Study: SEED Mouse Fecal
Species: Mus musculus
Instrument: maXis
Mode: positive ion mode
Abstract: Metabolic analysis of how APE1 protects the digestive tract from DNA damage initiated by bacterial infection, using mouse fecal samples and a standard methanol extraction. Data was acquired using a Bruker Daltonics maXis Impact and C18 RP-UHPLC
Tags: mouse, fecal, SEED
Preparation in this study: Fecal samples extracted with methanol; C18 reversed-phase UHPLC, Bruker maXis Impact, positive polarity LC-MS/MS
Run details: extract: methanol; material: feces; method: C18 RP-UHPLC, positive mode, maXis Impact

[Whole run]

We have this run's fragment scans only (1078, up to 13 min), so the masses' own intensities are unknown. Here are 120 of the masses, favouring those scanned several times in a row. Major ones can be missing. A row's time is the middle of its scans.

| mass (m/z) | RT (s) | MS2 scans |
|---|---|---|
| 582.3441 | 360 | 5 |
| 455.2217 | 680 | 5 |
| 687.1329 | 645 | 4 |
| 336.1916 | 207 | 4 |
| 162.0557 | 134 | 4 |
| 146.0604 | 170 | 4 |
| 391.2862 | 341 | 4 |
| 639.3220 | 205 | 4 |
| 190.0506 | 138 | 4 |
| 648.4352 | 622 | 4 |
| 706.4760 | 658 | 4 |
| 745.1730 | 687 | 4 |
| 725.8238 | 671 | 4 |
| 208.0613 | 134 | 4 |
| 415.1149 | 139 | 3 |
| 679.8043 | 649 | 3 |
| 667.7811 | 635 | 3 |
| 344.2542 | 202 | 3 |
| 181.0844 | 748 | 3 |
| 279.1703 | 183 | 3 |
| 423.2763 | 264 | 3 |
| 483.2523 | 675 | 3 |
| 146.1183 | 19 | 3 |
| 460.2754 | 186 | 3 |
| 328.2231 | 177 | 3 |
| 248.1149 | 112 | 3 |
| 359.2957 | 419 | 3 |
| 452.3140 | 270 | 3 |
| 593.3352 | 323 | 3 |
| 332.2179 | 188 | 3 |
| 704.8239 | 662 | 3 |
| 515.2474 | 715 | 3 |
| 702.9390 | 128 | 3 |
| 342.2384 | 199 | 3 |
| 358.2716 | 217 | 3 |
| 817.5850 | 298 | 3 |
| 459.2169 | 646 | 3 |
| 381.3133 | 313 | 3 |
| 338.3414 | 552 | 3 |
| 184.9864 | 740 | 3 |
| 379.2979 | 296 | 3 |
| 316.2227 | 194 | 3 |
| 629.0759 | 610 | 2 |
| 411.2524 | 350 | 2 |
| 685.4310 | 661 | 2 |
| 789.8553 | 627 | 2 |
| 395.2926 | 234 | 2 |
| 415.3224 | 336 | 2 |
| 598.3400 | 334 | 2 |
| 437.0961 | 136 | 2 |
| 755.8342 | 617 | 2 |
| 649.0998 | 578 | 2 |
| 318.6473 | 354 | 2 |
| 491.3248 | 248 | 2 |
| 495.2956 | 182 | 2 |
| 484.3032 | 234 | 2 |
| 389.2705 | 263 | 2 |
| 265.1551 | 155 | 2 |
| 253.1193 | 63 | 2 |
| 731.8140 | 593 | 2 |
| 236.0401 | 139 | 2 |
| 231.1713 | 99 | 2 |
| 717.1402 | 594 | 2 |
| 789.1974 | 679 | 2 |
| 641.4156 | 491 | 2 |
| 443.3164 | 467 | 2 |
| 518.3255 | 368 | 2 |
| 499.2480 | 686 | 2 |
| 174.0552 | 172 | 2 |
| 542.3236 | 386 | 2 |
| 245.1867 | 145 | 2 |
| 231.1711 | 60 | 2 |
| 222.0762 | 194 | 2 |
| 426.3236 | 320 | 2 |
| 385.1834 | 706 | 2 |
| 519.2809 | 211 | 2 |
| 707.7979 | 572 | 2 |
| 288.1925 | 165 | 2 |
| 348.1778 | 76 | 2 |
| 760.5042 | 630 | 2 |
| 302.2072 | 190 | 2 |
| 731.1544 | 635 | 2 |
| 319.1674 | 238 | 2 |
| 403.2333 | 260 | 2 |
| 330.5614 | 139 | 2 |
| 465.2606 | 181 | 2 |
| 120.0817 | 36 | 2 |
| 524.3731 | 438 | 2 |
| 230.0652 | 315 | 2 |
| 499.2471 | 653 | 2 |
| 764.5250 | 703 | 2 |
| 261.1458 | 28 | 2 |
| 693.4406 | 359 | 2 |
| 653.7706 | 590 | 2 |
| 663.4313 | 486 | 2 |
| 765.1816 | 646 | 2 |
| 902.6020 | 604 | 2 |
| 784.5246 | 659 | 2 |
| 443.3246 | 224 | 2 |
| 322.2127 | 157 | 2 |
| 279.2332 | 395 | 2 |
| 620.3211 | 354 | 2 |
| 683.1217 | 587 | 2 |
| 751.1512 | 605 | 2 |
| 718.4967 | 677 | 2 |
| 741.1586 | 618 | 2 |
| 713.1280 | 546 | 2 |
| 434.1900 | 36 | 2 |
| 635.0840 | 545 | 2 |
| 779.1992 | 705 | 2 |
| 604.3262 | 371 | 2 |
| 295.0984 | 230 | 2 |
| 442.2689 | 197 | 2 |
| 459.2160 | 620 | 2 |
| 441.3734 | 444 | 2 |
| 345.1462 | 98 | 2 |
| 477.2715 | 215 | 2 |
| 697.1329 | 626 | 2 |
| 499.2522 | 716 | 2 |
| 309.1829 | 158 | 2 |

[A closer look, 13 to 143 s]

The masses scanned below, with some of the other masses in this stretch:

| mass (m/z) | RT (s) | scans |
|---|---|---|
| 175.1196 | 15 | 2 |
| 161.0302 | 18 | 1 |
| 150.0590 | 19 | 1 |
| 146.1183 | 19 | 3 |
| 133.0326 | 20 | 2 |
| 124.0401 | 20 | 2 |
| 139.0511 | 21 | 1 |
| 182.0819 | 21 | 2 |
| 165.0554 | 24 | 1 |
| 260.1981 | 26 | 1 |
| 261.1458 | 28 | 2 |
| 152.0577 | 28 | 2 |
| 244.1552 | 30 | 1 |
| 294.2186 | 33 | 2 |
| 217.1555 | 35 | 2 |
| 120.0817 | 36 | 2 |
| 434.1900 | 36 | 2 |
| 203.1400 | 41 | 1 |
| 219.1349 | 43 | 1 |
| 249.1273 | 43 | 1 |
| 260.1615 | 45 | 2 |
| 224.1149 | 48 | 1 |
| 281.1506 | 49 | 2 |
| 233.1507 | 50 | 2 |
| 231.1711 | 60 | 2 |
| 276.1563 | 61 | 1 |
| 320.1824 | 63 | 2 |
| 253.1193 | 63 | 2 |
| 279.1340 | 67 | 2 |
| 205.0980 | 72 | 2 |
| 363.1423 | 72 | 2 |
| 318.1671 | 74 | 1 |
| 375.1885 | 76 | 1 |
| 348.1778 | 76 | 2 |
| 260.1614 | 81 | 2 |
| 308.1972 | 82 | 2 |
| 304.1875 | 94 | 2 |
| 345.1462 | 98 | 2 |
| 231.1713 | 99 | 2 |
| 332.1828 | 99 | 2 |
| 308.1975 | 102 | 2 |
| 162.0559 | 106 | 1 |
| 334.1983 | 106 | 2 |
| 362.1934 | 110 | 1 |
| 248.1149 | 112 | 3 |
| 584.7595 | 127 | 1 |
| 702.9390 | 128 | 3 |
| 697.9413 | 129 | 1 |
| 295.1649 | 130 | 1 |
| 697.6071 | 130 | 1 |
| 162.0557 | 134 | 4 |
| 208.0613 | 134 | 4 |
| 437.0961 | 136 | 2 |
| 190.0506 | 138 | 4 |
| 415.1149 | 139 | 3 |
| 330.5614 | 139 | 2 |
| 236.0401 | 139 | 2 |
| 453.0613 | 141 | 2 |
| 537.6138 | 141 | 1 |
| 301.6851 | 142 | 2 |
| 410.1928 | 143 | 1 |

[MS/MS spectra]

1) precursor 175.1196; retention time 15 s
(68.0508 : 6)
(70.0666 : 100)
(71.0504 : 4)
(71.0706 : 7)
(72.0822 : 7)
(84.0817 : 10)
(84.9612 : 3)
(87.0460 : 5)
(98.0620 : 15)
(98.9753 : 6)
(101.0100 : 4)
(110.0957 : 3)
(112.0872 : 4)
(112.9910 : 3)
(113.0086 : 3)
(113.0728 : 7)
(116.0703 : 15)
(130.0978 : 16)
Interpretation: Level 3: C6H14N4O2 | [M+H]+ | Arginine or isomer | N=C(N)NCCCC(N)C(=O)O. Compound class: Carboxylic acids and derivatives.
Fragment ions: 130.0978 C5H12N3O+ (loss of CH3NO) | 112.0872 C5H10N3+ (loss of CH5NO2) | 72.0822 C4H10N+ (loss of C2H5N3O2) | 71.0504 C4H7O+ (loss of C2H8N4O) | 70.0666 C4H8N+ (loss of C2H7N3O2)

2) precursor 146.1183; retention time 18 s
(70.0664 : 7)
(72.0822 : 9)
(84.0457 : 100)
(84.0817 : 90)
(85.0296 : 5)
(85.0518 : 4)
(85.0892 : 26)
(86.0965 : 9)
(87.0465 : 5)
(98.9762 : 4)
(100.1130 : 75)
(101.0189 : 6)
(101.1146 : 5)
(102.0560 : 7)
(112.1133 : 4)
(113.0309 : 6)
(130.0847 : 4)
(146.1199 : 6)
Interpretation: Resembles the [M+H]+ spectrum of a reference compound (CC(O)CNC(C)C(=O)O, m/z 148.0968); the precursor differs by +CH2 -O. (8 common, 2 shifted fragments) Formula C7H15NO2, [M+H]+. Treat the relationship as a lead only.
Fragment ions: 146.1199 precursor | 102.0560 C4H8NO2+ (loss of C3H8) | 100.1130 C6H14N+ (loss of CH2O2) | 86.0965 C5H12N+ (loss of C2H4O2) | 84.0817 C5H10N+ (loss of C2H6O2) | 84.0457 C4H6NO+ | 72.0822 C4H10N+ (loss of C3H6O2) | 70.0664 C4H8N+ (loss of C3H8O2)

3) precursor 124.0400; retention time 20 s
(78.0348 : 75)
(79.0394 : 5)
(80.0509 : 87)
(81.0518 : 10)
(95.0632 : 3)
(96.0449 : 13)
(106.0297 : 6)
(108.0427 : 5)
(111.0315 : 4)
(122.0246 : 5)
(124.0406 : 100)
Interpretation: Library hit: nicotinic acid; C6H5NO2; [M+H]+; O=C(O)c1cccnc1. The spectrum does not separate it from Isonicotinic acid (O=C(O)c1ccncc1). Compound class: Organoheterocyclic compounds / Pyridines and derivatives.
Fragment ions: 124.0406 precursor | 106.0297 C6H4NO+ (loss of H2O) | 96.0449 C5H6NO+ (loss of CO) | 80.0509 C5H6N+ (loss of CO2) | 78.0348 C5H4N+ (loss of CH2O2)

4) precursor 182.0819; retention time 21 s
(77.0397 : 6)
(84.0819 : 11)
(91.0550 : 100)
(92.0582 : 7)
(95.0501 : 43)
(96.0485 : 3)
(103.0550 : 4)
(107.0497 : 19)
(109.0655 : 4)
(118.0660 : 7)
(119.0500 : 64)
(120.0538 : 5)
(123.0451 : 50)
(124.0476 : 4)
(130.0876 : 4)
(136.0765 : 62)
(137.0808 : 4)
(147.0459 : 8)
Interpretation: Tyrosine, C9H11NO3, [M+H]+, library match (level 2). SMILES NC(Cc1ccc(O)cc1)C(=O)O. Class: Organic acids and derivatives > Carboxylic acids and derivatives.
Fragment ions: 147.0459 C9H7O2+ (loss of H2O + NH3) | 136.0765 C8H10NO+ tyrosine immonium | 123.0451 C7H7O2+ (loss of C2H5NO) | 119.0500 C8H7O+ (loss of CH5NO2) | 118.0660 C8H8N+ (loss of CH2O2 + H2O) | 109.0655 C7H9O+ (*Cc1ccc(O)cc1) | 107.0497 C7H7O+ hydroxybenzyl | 103.0550 C8H7+ (loss of CH5NO3) | 95.0501 C6H7O+ (*c1ccc(O)cc1) | 91.0550 C7H7+ benzyl/tropylium | 77.0397 C6H5+ phenyl

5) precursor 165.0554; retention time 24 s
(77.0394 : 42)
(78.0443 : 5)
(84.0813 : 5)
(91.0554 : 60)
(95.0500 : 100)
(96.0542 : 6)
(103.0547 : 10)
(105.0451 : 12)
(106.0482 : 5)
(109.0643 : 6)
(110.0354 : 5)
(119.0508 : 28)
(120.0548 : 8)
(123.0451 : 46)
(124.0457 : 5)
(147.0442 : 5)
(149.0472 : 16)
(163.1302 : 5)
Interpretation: Composition C9H9O3+; not identified further. Confidence 1.00.
Fragment ions: 147.0442 C9H7O2+ (loss of H2O) | 123.0451 C7H7O2+ (loss of C2H2O) | 119.0508 C8H7O+ (loss of CH2O2) | 103.0547 C8H7+ (loss of CH2O3) | 95.0500 C6H7O+ (loss of C3H2O2) | 91.0554 C7H7+ (loss of C2H2O3) | 77.0394 C6H5+ (loss of C3H4O3)

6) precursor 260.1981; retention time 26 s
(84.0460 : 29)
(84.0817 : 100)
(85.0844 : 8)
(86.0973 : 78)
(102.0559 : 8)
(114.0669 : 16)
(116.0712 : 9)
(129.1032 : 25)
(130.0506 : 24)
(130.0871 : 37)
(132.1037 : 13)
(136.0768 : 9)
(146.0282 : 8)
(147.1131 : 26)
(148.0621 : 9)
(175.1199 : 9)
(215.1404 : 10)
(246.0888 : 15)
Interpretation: C12H26N3O3+; most likely C12H25N3O3 as [M+H]+. No structure assigned. Confidence 0.97. Likely class: Carboxylic acids and derivatives.
Chance of each structure for C12H25N3O3 [M+H]+: isoleucyl-lysine, CCC(C)C(N)C(=O)NC(CCCCN)C(=O)O 0.06 | leucyllysine, CC(C)CC(N)C(=O)NC(CCCCN)C(=O)O 0.06 | Lysyl-Isoleucine, CCC(C)C(NC(=O)C(N)CCCCN)C(=O)O 0.04 | something else 0.84
Fragment ions: 215.1404 C10H19N2O3+ (loss of C2H7N) | 147.1131 C6H15N2O2+ (loss of C6H11NO) | 136.0768 C8H10NO+ | 132.1037 C6H14NO2+ (loss of C6H12N2O) | 130.0871 C6H12NO2+ (loss of C6H14N2O) | 130.0506 C5H8NO3+ (loss of C7H18N2) | 129.1032 C6H13N2O+ (loss of C6H13NO2) | 116.0712 C5H10NO2+ (loss of C7H16N2O) | 114.0669 C4H8N3O+ (loss of C8H18O2) | 102.0559 C4H8NO2+ (loss of C8H18N2O) | 86.0973 C5H12N+ (loss of C7H14N2O3) | 84.0817 C5H10N+ (loss of C7H16N2O3) | 84.0460 C4H6NO+ (loss of C8H20N2O2)

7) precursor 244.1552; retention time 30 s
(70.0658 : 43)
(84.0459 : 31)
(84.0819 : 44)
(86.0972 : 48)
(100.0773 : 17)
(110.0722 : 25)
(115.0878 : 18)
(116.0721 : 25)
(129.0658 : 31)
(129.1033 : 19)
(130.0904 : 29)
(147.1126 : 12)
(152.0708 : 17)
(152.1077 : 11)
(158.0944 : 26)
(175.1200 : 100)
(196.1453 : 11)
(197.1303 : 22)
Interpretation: Ion formula probably C12H22NO4+. This ion alone may not settle the call.

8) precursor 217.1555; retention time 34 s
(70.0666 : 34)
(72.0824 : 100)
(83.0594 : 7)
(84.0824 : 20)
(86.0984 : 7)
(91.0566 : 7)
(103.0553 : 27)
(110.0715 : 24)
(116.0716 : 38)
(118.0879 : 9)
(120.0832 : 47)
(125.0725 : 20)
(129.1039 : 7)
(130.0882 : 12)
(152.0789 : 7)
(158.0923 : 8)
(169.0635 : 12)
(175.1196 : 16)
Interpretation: C10H21N2O3+; most likely C10H20N2O3 as [M+H]+. No structure assigned. Confidence 0.93. Likely class: Carboxylic acids and derivatives.
Fragment ions: 130.0882 C6H12NO2+ (loss of C4H9NO) | 129.1039 C6H13N2O+ (loss of C4H8O2) | 118.0879 C5H12NO2+ (loss of C5H9NO) | 116.0716 C5H10NO2+ (loss of C5H11NO) | 103.0553 C8H7+ | 84.0824 C5H10N+ (loss of C5H11NO3) | 72.0824 C4H10N+ (loss of C6H11NO3) | 70.0666 C4H8N+ (loss of C6H13NO3)

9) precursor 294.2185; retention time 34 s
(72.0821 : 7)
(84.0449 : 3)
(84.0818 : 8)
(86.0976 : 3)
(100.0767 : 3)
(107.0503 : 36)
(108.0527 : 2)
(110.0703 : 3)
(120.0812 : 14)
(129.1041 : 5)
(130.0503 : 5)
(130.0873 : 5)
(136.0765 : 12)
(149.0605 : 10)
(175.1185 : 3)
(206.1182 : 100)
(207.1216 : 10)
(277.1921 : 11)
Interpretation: Ion formula probably C16H28N3O2+. Confidence 0.57.
Chance of each structure for C16H27N3O2 [M+H]+: NCCCCNCCCNC(=O)CCc1ccc(O)cc1 (in silico) 0.14 | something else 0.86
Fragment ions: 277.1921 C16H25N2O2+ (loss of NH3) | 206.1182 C12H16NO2+ (loss of C4H12N2) | 149.0605 C9H9O2+ (loss of C7H19N3) | 136.0765 C8H10NO+ (loss of C8H18N2O) | 130.0873 C6H12NO2+ (loss of C10H16N2) | 129.1041 C6H13N2O+ (loss of C10H15NO) | 120.0812 C8H10N+ (loss of C8H18N2O2) | 107.0503 C7H7O+ (loss of C9H21N3O) | 84.0818 C5H10N+ | 72.0821 C4H10N+

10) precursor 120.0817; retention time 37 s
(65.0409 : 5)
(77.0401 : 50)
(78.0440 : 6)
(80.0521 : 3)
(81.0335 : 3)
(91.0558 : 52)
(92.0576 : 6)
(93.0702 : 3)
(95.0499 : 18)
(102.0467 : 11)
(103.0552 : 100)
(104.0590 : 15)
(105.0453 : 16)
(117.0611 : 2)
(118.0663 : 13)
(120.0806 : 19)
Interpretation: Composition C8H10N+; not identified further. Confidence 1.00.
Fragment ions: 120.0806 precursor | 103.0552 C8H7+ (loss of NH3) | 102.0467 C8H6+• | 91.0558 C7H7+ (loss of CH3N) | 77.0401 C6H5+ (loss of C2H5N)

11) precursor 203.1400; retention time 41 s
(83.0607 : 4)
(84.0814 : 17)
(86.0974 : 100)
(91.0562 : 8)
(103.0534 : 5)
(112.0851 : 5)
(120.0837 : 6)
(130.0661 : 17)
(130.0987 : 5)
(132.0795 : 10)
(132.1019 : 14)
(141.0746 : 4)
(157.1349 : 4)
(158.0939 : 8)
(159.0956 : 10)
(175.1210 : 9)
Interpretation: Composition C9H19N2O3+; not identified further. Confidence 1.00. Likely class: Carboxylic acids and derivatives.
Chance of each structure for C9H18N2O3 [M+H]+: Ala-Ile, CCC(C)C(NC(=O)C(C)N)C(=O)O 0.12 | Ala-Leu, CC(C)CC(NC(=O)C(C)N)C(=O)O 0.06 | something else 0.82
Fragment ions: 157.1349 C8H17N2O+ (loss of CH2O2) | 132.1019 C6H14NO2+ (loss of C3H5NO) | 86.0974 C5H12N+ (loss of C4H7NO3) | 84.0814 C5H10N+ (loss of C4H9NO3) | 83.0607 C4H7N2+ (loss of C5H12O3)

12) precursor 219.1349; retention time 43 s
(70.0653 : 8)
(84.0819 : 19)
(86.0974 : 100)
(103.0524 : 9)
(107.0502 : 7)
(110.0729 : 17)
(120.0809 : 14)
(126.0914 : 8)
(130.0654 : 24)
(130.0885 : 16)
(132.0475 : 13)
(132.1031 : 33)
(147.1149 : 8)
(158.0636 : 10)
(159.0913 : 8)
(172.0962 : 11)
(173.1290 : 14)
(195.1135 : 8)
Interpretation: C9H19N2O4+; most likely C9H18N2O4 as [M+H]+. No structure assigned. Confidence 0.95. Likely class: Carboxylic acids and derivatives.
Chance of each structure for C9H18N2O4 [M+H]+: Serylleucine, CC(C)CC(NC(=O)C(N)CO)C(=O)O 0.18 | Ser-Ile, CCC(C)C(NC(=O)C(N)CO)C(=O)O 0.06 | Leu-Ser, CC(C)CC(N)C(=O)NC(CO)C(=O)O 0.03 | something else 0.73
Fragment ions: 173.1290 C8H17N2O2+ (loss of CH2O2) | 147.1149 C6H15N2O2+ (loss of C3H4O2) | 132.1031 C6H14NO2+ (loss of C3H5NO2) | 130.0654 C9H8N+ | 126.0914 C7H12NO+ (loss of C2H7NO3) | 120.0809 C8H10N+ | 107.0502 C7H7O+ | 86.0974 C5H12N+ (loss of C4H7NO4) | 84.0819 C5H10N+ (loss of C4H9NO4) | 70.0653 C4H8N+ (loss of C5H11NO4)

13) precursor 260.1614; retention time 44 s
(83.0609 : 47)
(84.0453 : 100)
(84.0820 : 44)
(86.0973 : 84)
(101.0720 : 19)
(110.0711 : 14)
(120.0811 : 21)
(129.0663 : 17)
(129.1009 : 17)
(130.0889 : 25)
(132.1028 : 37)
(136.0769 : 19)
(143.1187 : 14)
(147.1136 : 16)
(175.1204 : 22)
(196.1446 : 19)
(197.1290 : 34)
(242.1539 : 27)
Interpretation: C11H22N3O4+; most likely C11H21N3O4 as [M+H]+. No structure assigned. Confidence 0.97. Likely class: Carboxylic acids and derivatives.
Fragment ions: 197.1290 C10H17N2O2+ (loss of CH5NO2) | 196.1446 C10H18N3O+ (loss of CH2O2 + H2O) | 147.1136 C6H15N2O2+ (loss of C5H7NO2) | 143.1187 C7H15N2O+ (loss of C4H7NO3) | 136.0769 C8H10NO+ | 132.1028 C6H14NO2+ (loss of C5H8N2O2) | 129.0663 C5H9N2O2+ (loss of C6H13NO2) | 120.0811 C8H10N+ | 110.0711 C5H8N3+ (loss of C6H14O4) | 101.0720 C4H9N2O+ (loss of C7H13NO3) | 86.0973 C5H12N+ (loss of C6H10N2O4) | 84.0820 C5H10N+ (loss of C6H12N2O4) | 84.0453 C4H6NO+ (loss of C7H16N2O3) | 83.0609 C4H7N2+ (loss of C7H15NO4)

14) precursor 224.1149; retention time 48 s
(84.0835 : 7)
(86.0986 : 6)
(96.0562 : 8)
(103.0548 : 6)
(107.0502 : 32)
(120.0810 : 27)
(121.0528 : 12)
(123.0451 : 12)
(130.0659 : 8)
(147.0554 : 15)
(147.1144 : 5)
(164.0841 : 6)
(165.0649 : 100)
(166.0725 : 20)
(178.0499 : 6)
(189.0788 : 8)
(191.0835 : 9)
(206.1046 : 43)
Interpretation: C9H14N5O2+; most likely C9H13N5O2 as [M+H]+. No structure assigned. Confidence 0.80.
Fragment ions: 206.1046 C9H12N5O+ (loss of H2O) | 189.0788 C9H9N4O+ (loss of H2O + NH3) | 166.0725 C6H8N5O+ (loss of C3H6O) | 165.0649 C6H7N5O+• | 164.0841 C8H10N3O+ (loss of CH4N2O) | 96.0562 C4H6N3+ (loss of C5H8N2O2)

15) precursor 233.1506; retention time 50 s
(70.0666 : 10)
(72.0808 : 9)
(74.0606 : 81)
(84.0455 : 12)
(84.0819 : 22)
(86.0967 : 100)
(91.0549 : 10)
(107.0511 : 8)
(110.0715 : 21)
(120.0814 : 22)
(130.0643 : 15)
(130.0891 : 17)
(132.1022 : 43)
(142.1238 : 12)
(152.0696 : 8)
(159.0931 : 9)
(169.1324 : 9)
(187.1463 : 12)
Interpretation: C10H21N2O4+; most likely C10H20N2O4 as [M+H]+. No structure assigned. Confidence 0.96. Likely class: Carboxylic acids and derivatives.
Chance of each structure for C10H20N2O4 [M+H]+: Thr-Ile, CCC(C)C(NC(=O)C(N)C(C)O)C(=O)O 0.18 | Threonylleucine, CC(C)CC(NC(=O)C(N)C(C)O)C(=O)O 0.06 | something else 0.76
Fragment ions: 187.1463 C9H19N2O2+ (loss of CH2O2) | 142.1238 C8H16NO+ (loss of C2H5NO3) | 132.1022 C6H14NO2+ (loss of C4H7NO2) | 120.0814 C8H10N+ | 91.0549 C7H7+ | 86.0967 C5H12N+ (loss of C5H9NO4) | 84.0819 C5H10N+ (loss of C5H11NO4) | 84.0455 C4H6NO+ (loss of C6H15NO3) | 74.0606 C3H8NO+ (loss of C7H13NO3) | 72.0808 C4H10N+ (loss of C6H11NO4) | 70.0666 C4H8N+ (loss of C6H13NO4)

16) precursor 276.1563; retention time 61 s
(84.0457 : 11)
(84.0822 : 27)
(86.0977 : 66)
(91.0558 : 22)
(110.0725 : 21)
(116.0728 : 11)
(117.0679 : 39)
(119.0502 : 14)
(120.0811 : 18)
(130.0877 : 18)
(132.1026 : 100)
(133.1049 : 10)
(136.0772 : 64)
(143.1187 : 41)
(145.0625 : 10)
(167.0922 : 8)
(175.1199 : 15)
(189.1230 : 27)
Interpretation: C11H22N3O5+; most likely C11H21N3O5 as [M+H]+. No structure assigned. Confidence 0.95. Likely class: Carboxylic acids and derivatives.
Chance of each structure for C11H21N3O5 [M+H]+: Ser-Gly-Ile, CCC(C)C(NC(=O)CNC(=O)C(N)CO)C(=O)O 0.11 | Ser-Gly-Leu, CC(C)CC(NC(=O)CNC(=O)C(N)CO)C(=O)O 0.08 | something else 0.81
Fragment ions: 167.0922 C6H15O5+ (loss of C5H7N3) | 145.0625 C5H9N2O3+ (loss of C6H13NO2) | 143.1187 C7H15N2O+ (loss of C4H7NO4) | 136.0772 C8H10NO+ | 132.1026 C6H14NO2+ (loss of C5H8N2O3) | 130.0877 C6H12NO2+ (loss of C5H10N2O3) | 120.0811 C8H10N+ | 119.0502 C8H7O+ | 110.0725 C5H8N3+ (loss of C6H14O5) | 91.0558 C7H7+ | 86.0977 C5H12N+ (loss of C6H10N2O5) | 84.0822 C5H10N+ (loss of C6H12N2O5) | 84.0457 C4H6NO+ (loss of C7H16N2O4)

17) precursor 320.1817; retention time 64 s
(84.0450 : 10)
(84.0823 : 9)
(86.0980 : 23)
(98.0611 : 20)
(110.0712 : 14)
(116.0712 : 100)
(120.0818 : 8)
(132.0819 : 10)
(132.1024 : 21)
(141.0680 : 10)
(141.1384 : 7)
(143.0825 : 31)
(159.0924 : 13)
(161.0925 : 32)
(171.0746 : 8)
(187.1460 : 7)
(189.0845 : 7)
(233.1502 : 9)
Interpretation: C13H26N3O6+; most likely C13H25N3O6 as [M+H]+. No structure assigned. Confidence 0.96. Likely class: Carboxylic acids and derivatives.
Chance of each structure for C13H25N3O6 [M+H]+: Ser-Thr-Ile, CCC(C)C(NC(=O)C(NC(=O)C(N)CO)C(C)O)C(=O)O 0.10 | Ser-Thr-Leu, CC(C)CC(NC(=O)C(NC(=O)C(N)CO)C(C)O)C(=O)O 0.10 | something else 0.80
Fragment ions: 233.1502 C10H21N2O4+ (loss of C3H5NO2) | 187.1460 C9H19N2O2+ (loss of C4H7NO4) | 161.0925 C6H13N2O3+ (loss of C7H13NO3) | 159.0924 C10H11N2+ | 143.0825 C6H11N2O2+ (loss of C7H15NO4) | 141.0680 C6H9N2O2+ (loss of C7H17NO4) | 132.1024 C6H14NO2+ (loss of C7H12N2O4) | 132.0819 C9H10N+ | 120.0818 C8H10N+ | 116.0712 C5H10NO2+ | 110.0712 C5H8N3+ | 98.0611 C5H8NO+ | 86.0980 C5H12N+ | 84.0823 C5H10N+ | 84.0450 C4H6NO+

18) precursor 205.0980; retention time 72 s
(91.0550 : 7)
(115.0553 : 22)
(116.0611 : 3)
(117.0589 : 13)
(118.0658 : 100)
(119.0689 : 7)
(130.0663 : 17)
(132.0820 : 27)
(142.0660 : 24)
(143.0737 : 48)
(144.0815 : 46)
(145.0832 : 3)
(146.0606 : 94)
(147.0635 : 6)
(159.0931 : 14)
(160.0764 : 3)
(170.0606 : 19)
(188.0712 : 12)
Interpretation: Level 2: Tryptophan | C11H12N2O2 | [M+H]+ | NC(Cc1c[nH]c2ccccc12)C(=O)O. Belongs to Indoles and derivatives.
Fragment ions: 188.0712 C11H10NO2+ (loss of NH3) | 170.0606 C11H8NO+ (loss of H2O + NH3) | 159.0931 C10H11N2+ tryptophan immonium | 146.0606 C9H8NO+ (loss of C2H5NO) | 144.0815 C10H10N+ (loss of CH3NO2) | 143.0737 C10H9N+• | 142.0660 C10H8N+ (loss of CH5NO2) | 132.0820 C9H10N+ (*Cc1c[nH]c2ccccc12) | 130.0663 C9H8N+ indolylmethyl (quinolinium) | 118.0658 C8H8N+ (*c1c[nH]c2ccccc12) | 117.0589 C8H7N+• | 115.0553 C9H7+ (loss of C2H6N2O2) | 91.0550 C7H7+ (loss of C4H6N2O2)

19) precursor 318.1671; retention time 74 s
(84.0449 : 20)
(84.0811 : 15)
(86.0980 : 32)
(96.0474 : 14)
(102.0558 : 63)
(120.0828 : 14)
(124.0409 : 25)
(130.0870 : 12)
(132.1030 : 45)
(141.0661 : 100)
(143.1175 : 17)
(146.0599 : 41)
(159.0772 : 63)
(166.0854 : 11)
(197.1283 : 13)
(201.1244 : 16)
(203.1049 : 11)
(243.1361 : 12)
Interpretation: C13H24N3O6+; most likely C13H23N3O6 as [M+H]+. No structure assigned. Confidence 0.97. Likely class: Carboxylic acids and derivatives.
Chance of each structure for C13H23N3O6 [M+H]+: Gly-Glu-Leu, CC(C)CC(NC(=O)C(CCC(=O)O)NC(=O)CN)C(=O)O 0.12 | Gly-Glu-Ile, CCC(C)C(NC(=O)C(CCC(=O)O)NC(=O)CN)C(=O)O 0.08 | something else 0.80
Fragment ions: 243.1361 C11H19N2O4+ (loss of C2H5NO2) | 203.1049 C8H15N2O4+ (loss of C5H9NO2) | 201.1244 C9H17N2O3+ (loss of C4H7NO3) | 159.0772 C6H11N2O3+ (loss of C7H13NO3) | 141.0661 C6H9N2O2+ (loss of C7H15NO4) | 132.1030 C6H14NO2+ (loss of C7H10N2O4) | 130.0870 C6H12NO2+ (loss of C7H12N2O4) | 124.0409 C6H6NO2+ (loss of C7H18N2O4) | 102.0558 C4H8NO2+ | 86.0980 C5H12N+ | 84.0811 C5H10N+ | 84.0449 C4H6NO+

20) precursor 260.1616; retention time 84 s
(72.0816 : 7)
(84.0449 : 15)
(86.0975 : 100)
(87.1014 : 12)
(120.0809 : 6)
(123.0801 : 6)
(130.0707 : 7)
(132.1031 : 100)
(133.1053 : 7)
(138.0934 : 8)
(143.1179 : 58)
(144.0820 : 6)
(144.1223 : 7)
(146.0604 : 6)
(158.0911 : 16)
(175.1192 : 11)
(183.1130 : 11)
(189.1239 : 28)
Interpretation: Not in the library, but it fragments like Gly-Ile (CCC(C)C(NC(=O)CN)C(=O)O) offset by +71.0371 = +C3H5NO. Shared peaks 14, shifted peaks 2. Formula C11H21N3O4, [M+H]+. The scaffold is a hypothesis.
Fragment ions: 189.1239 C8H17N2O3+ (loss of C3H5NO) | 146.0604 C9H8NO+ | 143.1179 C7H15N2O+ (loss of C4H7NO3) | 132.1031 C6H14NO2+ (loss of C5H8N2O2) | 120.0809 C8H10N+ | 86.0975 C5H12N+ (loss of C6H10N2O4) | 84.0449 C4H6NO+ (loss of C7H16N2O3) | 72.0816 C4H10N+ (loss of C7H12N2O4)

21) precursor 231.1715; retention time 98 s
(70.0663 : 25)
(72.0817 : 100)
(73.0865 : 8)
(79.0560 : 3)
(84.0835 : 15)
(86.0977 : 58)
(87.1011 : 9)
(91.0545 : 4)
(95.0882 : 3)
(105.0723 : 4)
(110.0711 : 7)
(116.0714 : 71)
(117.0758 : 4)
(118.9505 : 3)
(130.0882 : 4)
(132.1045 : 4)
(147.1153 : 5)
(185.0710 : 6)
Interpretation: C11H23N2O3+; most likely C11H22N2O3 as [M+H]+. No structure assigned. Confidence 0.97. Likely class: Carboxylic acids and derivatives.
Fragment ions: 130.0882 C6H12NO2+ (loss of C5H11NO) | 116.0714 C5H10NO2+ (loss of C6H13NO) | 91.0545 C7H7+ | 86.0977 C5H12N+ (loss of C6H11NO3) | 72.0817 C4H10N+ (loss of C7H13NO3) | 70.0663 C4H8N+ (loss of C7H15NO3)

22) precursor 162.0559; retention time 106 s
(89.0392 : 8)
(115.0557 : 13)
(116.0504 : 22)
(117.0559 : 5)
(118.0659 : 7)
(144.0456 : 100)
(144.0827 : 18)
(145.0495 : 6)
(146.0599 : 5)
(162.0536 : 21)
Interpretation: C9H8NO2+; most likely C9H7NO2 as [M+H]+. No structure assigned. Confidence 0.98.
Chance of each structure for C9H7NO2 [M+H]+: 2,4-Quinolinediol, Oc1cc(O)c2ccccc2n1 0.14 | 2,8-Quinolinediol, O=c1ccc2cccc(O)c2[nH]1 0.06 | quinoline-2,6-diol, Oc1ccc2nc(O)ccc2c1 0.04 | 7-hydroxy-1H-quinolin-2-one, O=c1ccc2ccc(O)cc2[nH]1 0.04 | something else 0.72
Fragment ions: 144.0456 C9H6NO+ (loss of H2O) | 118.0659 C8H8N+ (loss of CO2) | 116.0504 C8H6N+ (loss of CH2O2) | 89.0392 C7H5+ (loss of C2H3NO2)

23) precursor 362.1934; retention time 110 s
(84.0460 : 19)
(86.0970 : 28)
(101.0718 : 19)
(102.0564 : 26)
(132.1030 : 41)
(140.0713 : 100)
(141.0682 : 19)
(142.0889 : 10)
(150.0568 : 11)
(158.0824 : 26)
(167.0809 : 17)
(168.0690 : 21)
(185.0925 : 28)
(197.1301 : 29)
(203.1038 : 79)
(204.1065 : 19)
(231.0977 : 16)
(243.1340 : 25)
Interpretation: C15H28N3O7+; most likely C15H27N3O7 as [M+H]+. No structure assigned. Confidence 0.94.
Chance of each structure for C15H27N3O7 [M+H]+: Thr-Glu-Leu, CC(C)CC(NC(=O)C(CCC(=O)O)NC(=O)C(N)C(C)O)C(=O)O 0.16 | Thr-Glu-Ile, CCC(C)C(NC(=O)C(CCC(=O)O)NC(=O)C(N)C(C)O)C(=O)O 0.14 | something else 0.70
Fragment ions: 203.1038 C8H15N2O4+ (loss of C7H13NO3) | 197.1301 C10H17N2O2+ (loss of C5H11NO5) | 185.0925 C8H13N2O3+ (loss of C7H15NO4) | 168.0690 C11H8N2+• | 158.0824 C7H12NO3+ | 150.0568 C8H8NO2+ | 140.0713 C7H10NO2+ | 132.1030 C6H14NO2+ | 102.0564 C4H8NO2+ | 101.0718 C4H9N2O+ | 86.0970 C5H12N+ | 84.0460 C4H6NO+

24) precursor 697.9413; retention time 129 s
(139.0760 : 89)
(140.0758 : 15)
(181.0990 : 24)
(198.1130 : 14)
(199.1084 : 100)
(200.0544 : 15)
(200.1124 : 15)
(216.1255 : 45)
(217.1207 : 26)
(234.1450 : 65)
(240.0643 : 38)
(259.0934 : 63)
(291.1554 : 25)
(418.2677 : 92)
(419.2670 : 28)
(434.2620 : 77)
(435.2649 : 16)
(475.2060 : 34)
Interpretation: Unassigned.

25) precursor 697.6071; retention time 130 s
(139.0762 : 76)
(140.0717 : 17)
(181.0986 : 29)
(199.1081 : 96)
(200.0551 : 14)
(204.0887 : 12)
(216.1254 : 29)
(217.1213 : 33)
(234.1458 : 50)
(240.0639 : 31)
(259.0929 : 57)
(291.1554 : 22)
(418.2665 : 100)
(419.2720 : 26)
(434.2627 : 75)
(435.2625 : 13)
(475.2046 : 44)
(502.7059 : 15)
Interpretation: Unassigned.

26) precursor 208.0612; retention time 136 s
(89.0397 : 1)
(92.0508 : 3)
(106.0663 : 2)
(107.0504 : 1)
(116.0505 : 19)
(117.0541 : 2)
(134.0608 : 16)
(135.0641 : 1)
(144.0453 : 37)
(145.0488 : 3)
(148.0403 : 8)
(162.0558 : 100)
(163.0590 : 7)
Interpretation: Composition C10H10NO4+; not identified further. Confidence 1.00. Likely class: Indoles and derivatives.
Fragment ions: 162.0558 C9H8NO2+ (loss of CH2O2) | 148.0403 C8H6NO2+ (loss of C2H4O2) | 144.0453 C9H6NO+ (loss of CH2O2 + H2O) | 134.0608 C8H8NO+ (loss of C2H2O3) | 116.0505 C8H6N+ (loss of C2H4O4)

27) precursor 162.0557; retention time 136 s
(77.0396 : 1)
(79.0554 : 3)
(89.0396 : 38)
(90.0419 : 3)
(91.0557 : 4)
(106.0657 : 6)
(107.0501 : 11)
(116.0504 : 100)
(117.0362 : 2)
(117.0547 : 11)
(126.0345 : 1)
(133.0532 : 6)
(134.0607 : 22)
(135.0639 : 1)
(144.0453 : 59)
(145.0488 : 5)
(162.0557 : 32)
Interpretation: Composition C9H8NO2+; not identified further. Confidence 1.00. Likely class: Quinolines and derivatives.
Fragment ions: 162.0557 precursor | 144.0453 C9H6NO+ (loss of H2O) | 134.0607 C8H8NO+ (loss of CO) | 116.0504 C8H6N+ (loss of CH2O2) | 107.0501 C7H7O+ (loss of C2HNO) | 106.0657 C7H8N+ (loss of C2O2) | 89.0396 C7H5+ (loss of C2H3NO2)

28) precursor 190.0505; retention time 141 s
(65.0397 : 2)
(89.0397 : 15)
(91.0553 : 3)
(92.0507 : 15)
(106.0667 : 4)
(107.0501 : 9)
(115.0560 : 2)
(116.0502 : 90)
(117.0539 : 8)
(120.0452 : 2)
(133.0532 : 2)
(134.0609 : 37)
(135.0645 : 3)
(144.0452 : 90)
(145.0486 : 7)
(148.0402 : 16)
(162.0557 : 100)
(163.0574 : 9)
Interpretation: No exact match. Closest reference: 3-Cyano-7-hydroxycoumarin, N#Cc1cc2ccc(O)cc2oc1=O ([M+H]+ 188.0342), shifted by +2.0157 (+H2). (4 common, 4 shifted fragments) That gives C10H7NO3 ([M+H]+). Probably two more hydrogens (a reduced form); the site is not known. The formula is firmer than the structure.
Fragment ions: 162.0557 C9H8NO2+ (loss of CO) | 144.0452 C9H6NO+ (loss of CH2O2) | 134.0609 C8H8NO+ (loss of C2O2) | 116.0502 C8H6N+ (loss of C2H2O3) | 107.0501 C7H7O+ (loss of C3HNO2) | 106.0667 C7H8N+ (loss of C3O3) | 91.0553 C7H7+ (loss of C3HNO3) | 89.0397 C7H5+ (loss of C3H3NO3)

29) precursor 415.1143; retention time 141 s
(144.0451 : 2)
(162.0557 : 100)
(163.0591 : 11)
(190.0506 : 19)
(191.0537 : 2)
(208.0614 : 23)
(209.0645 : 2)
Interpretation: Composition C20H19N2O8+; not identified further. Confidence 0.98.
Chance of each structure for C10H9NO4 [2M+H]+: 2-(6-hydroxy-2-oxo-1,3-dihydroindol-3-yl)acetic acid, O=C(O)CC1C(=O)Nc2cc(O)ccc21 0.29 | 2-(5-hydroxy-2-oxo-1,3-dihydroindol-3-yl)acetic acid, O=C(O)CC1C(=O)Nc2ccc(O)cc21 (in silico) 0.07 | 2-(7-hydroxy-2-oxo-1,3-dihydroindol-3-yl)acetic acid, O=C(O)CC1C(=O)Nc2c(O)cccc21 0.03 | 8-hydroxy-2-oxo-3,4-dihydro-1H-quinoline-4-carboxylic acid, O=C1CC(C(=O)O)c2cccc(O)c2N1 0.03 | something else 0.58
Fragment ions: 208.0614 C10H10NO4+ | 190.0506 C10H8NO3+ | 162.0557 C9H8NO2+

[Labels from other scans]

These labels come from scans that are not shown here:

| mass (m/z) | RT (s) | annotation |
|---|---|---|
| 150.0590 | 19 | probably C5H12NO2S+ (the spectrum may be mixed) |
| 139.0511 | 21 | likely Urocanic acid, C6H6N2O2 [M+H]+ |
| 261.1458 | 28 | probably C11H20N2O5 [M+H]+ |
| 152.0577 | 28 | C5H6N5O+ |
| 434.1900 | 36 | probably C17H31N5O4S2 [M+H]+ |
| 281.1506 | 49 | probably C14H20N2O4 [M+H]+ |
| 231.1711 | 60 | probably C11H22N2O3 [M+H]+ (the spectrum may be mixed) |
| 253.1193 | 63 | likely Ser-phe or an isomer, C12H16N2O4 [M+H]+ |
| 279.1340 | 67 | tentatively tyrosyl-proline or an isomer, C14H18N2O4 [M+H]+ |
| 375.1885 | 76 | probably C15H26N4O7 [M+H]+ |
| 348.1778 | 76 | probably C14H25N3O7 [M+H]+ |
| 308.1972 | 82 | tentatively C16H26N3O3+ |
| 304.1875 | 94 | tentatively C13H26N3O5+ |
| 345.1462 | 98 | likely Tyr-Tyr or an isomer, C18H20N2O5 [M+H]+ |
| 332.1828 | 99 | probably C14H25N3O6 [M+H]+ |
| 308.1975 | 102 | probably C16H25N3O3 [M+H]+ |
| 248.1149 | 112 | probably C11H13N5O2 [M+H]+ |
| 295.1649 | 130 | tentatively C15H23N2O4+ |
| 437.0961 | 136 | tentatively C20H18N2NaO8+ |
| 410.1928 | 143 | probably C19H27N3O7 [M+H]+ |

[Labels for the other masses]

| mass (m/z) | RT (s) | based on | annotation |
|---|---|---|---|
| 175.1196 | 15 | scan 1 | tentatively Arginine or an isomer, C6H14N4O2 [M+H]+ |
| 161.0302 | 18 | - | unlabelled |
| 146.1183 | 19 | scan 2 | probably C7H15NO2 [M+H]+ |
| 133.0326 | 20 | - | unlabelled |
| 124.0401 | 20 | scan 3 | putatively nicotinic acid or an isomer, C6H5NO2 [M+H]+ |
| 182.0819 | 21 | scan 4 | putatively Tyrosine, C9H11NO3 [M+H]+ |
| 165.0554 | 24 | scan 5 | C9H9O3+ |
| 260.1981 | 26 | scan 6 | probably C12H25N3O3 [M+H]+ |
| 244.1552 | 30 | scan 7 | tentatively C12H22NO4+ |
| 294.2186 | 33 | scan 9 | tentatively C16H28N3O2+ |
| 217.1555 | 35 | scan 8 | probably C10H20N2O3 [M+H]+ |
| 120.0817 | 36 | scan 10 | C8H10N+ |
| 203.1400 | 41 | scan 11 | C9H19N2O3+ |
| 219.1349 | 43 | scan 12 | probably C9H18N2O4 [M+H]+ |
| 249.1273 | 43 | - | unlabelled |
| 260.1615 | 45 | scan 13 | probably C11H21N3O4 [M+H]+ |
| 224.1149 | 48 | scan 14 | probably C9H13N5O2 [M+H]+ |
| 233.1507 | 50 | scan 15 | probably C10H20N2O4 [M+H]+ |
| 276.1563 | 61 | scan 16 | probably C11H21N3O5 [M+H]+ |
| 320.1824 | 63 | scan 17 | probably C13H25N3O6 [M+H]+ |
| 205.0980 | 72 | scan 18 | putatively Tryptophan, C11H12N2O2 [M+H]+ |
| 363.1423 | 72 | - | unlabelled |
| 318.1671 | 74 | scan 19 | probably C13H23N3O6 [M+H]+ |
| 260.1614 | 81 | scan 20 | probably C11H21N3O4 [M+H]+ |
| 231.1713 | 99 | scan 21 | probably C11H22N2O3 [M+H]+ |
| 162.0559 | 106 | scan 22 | probably C9H7NO2 [M+H]+ |
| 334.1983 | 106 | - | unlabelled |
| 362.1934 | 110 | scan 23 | probably C15H27N3O7 [M+H]+ |
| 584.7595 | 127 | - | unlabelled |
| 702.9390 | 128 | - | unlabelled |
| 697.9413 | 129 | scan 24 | unlabelled |
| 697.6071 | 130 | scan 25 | unlabelled |
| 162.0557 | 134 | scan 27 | C9H8NO2+ |
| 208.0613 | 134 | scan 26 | C10H10NO4+ |
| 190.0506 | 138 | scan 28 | probably C10H7NO3 [M+H]+ |
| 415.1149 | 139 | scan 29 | C20H19N2O8+ |
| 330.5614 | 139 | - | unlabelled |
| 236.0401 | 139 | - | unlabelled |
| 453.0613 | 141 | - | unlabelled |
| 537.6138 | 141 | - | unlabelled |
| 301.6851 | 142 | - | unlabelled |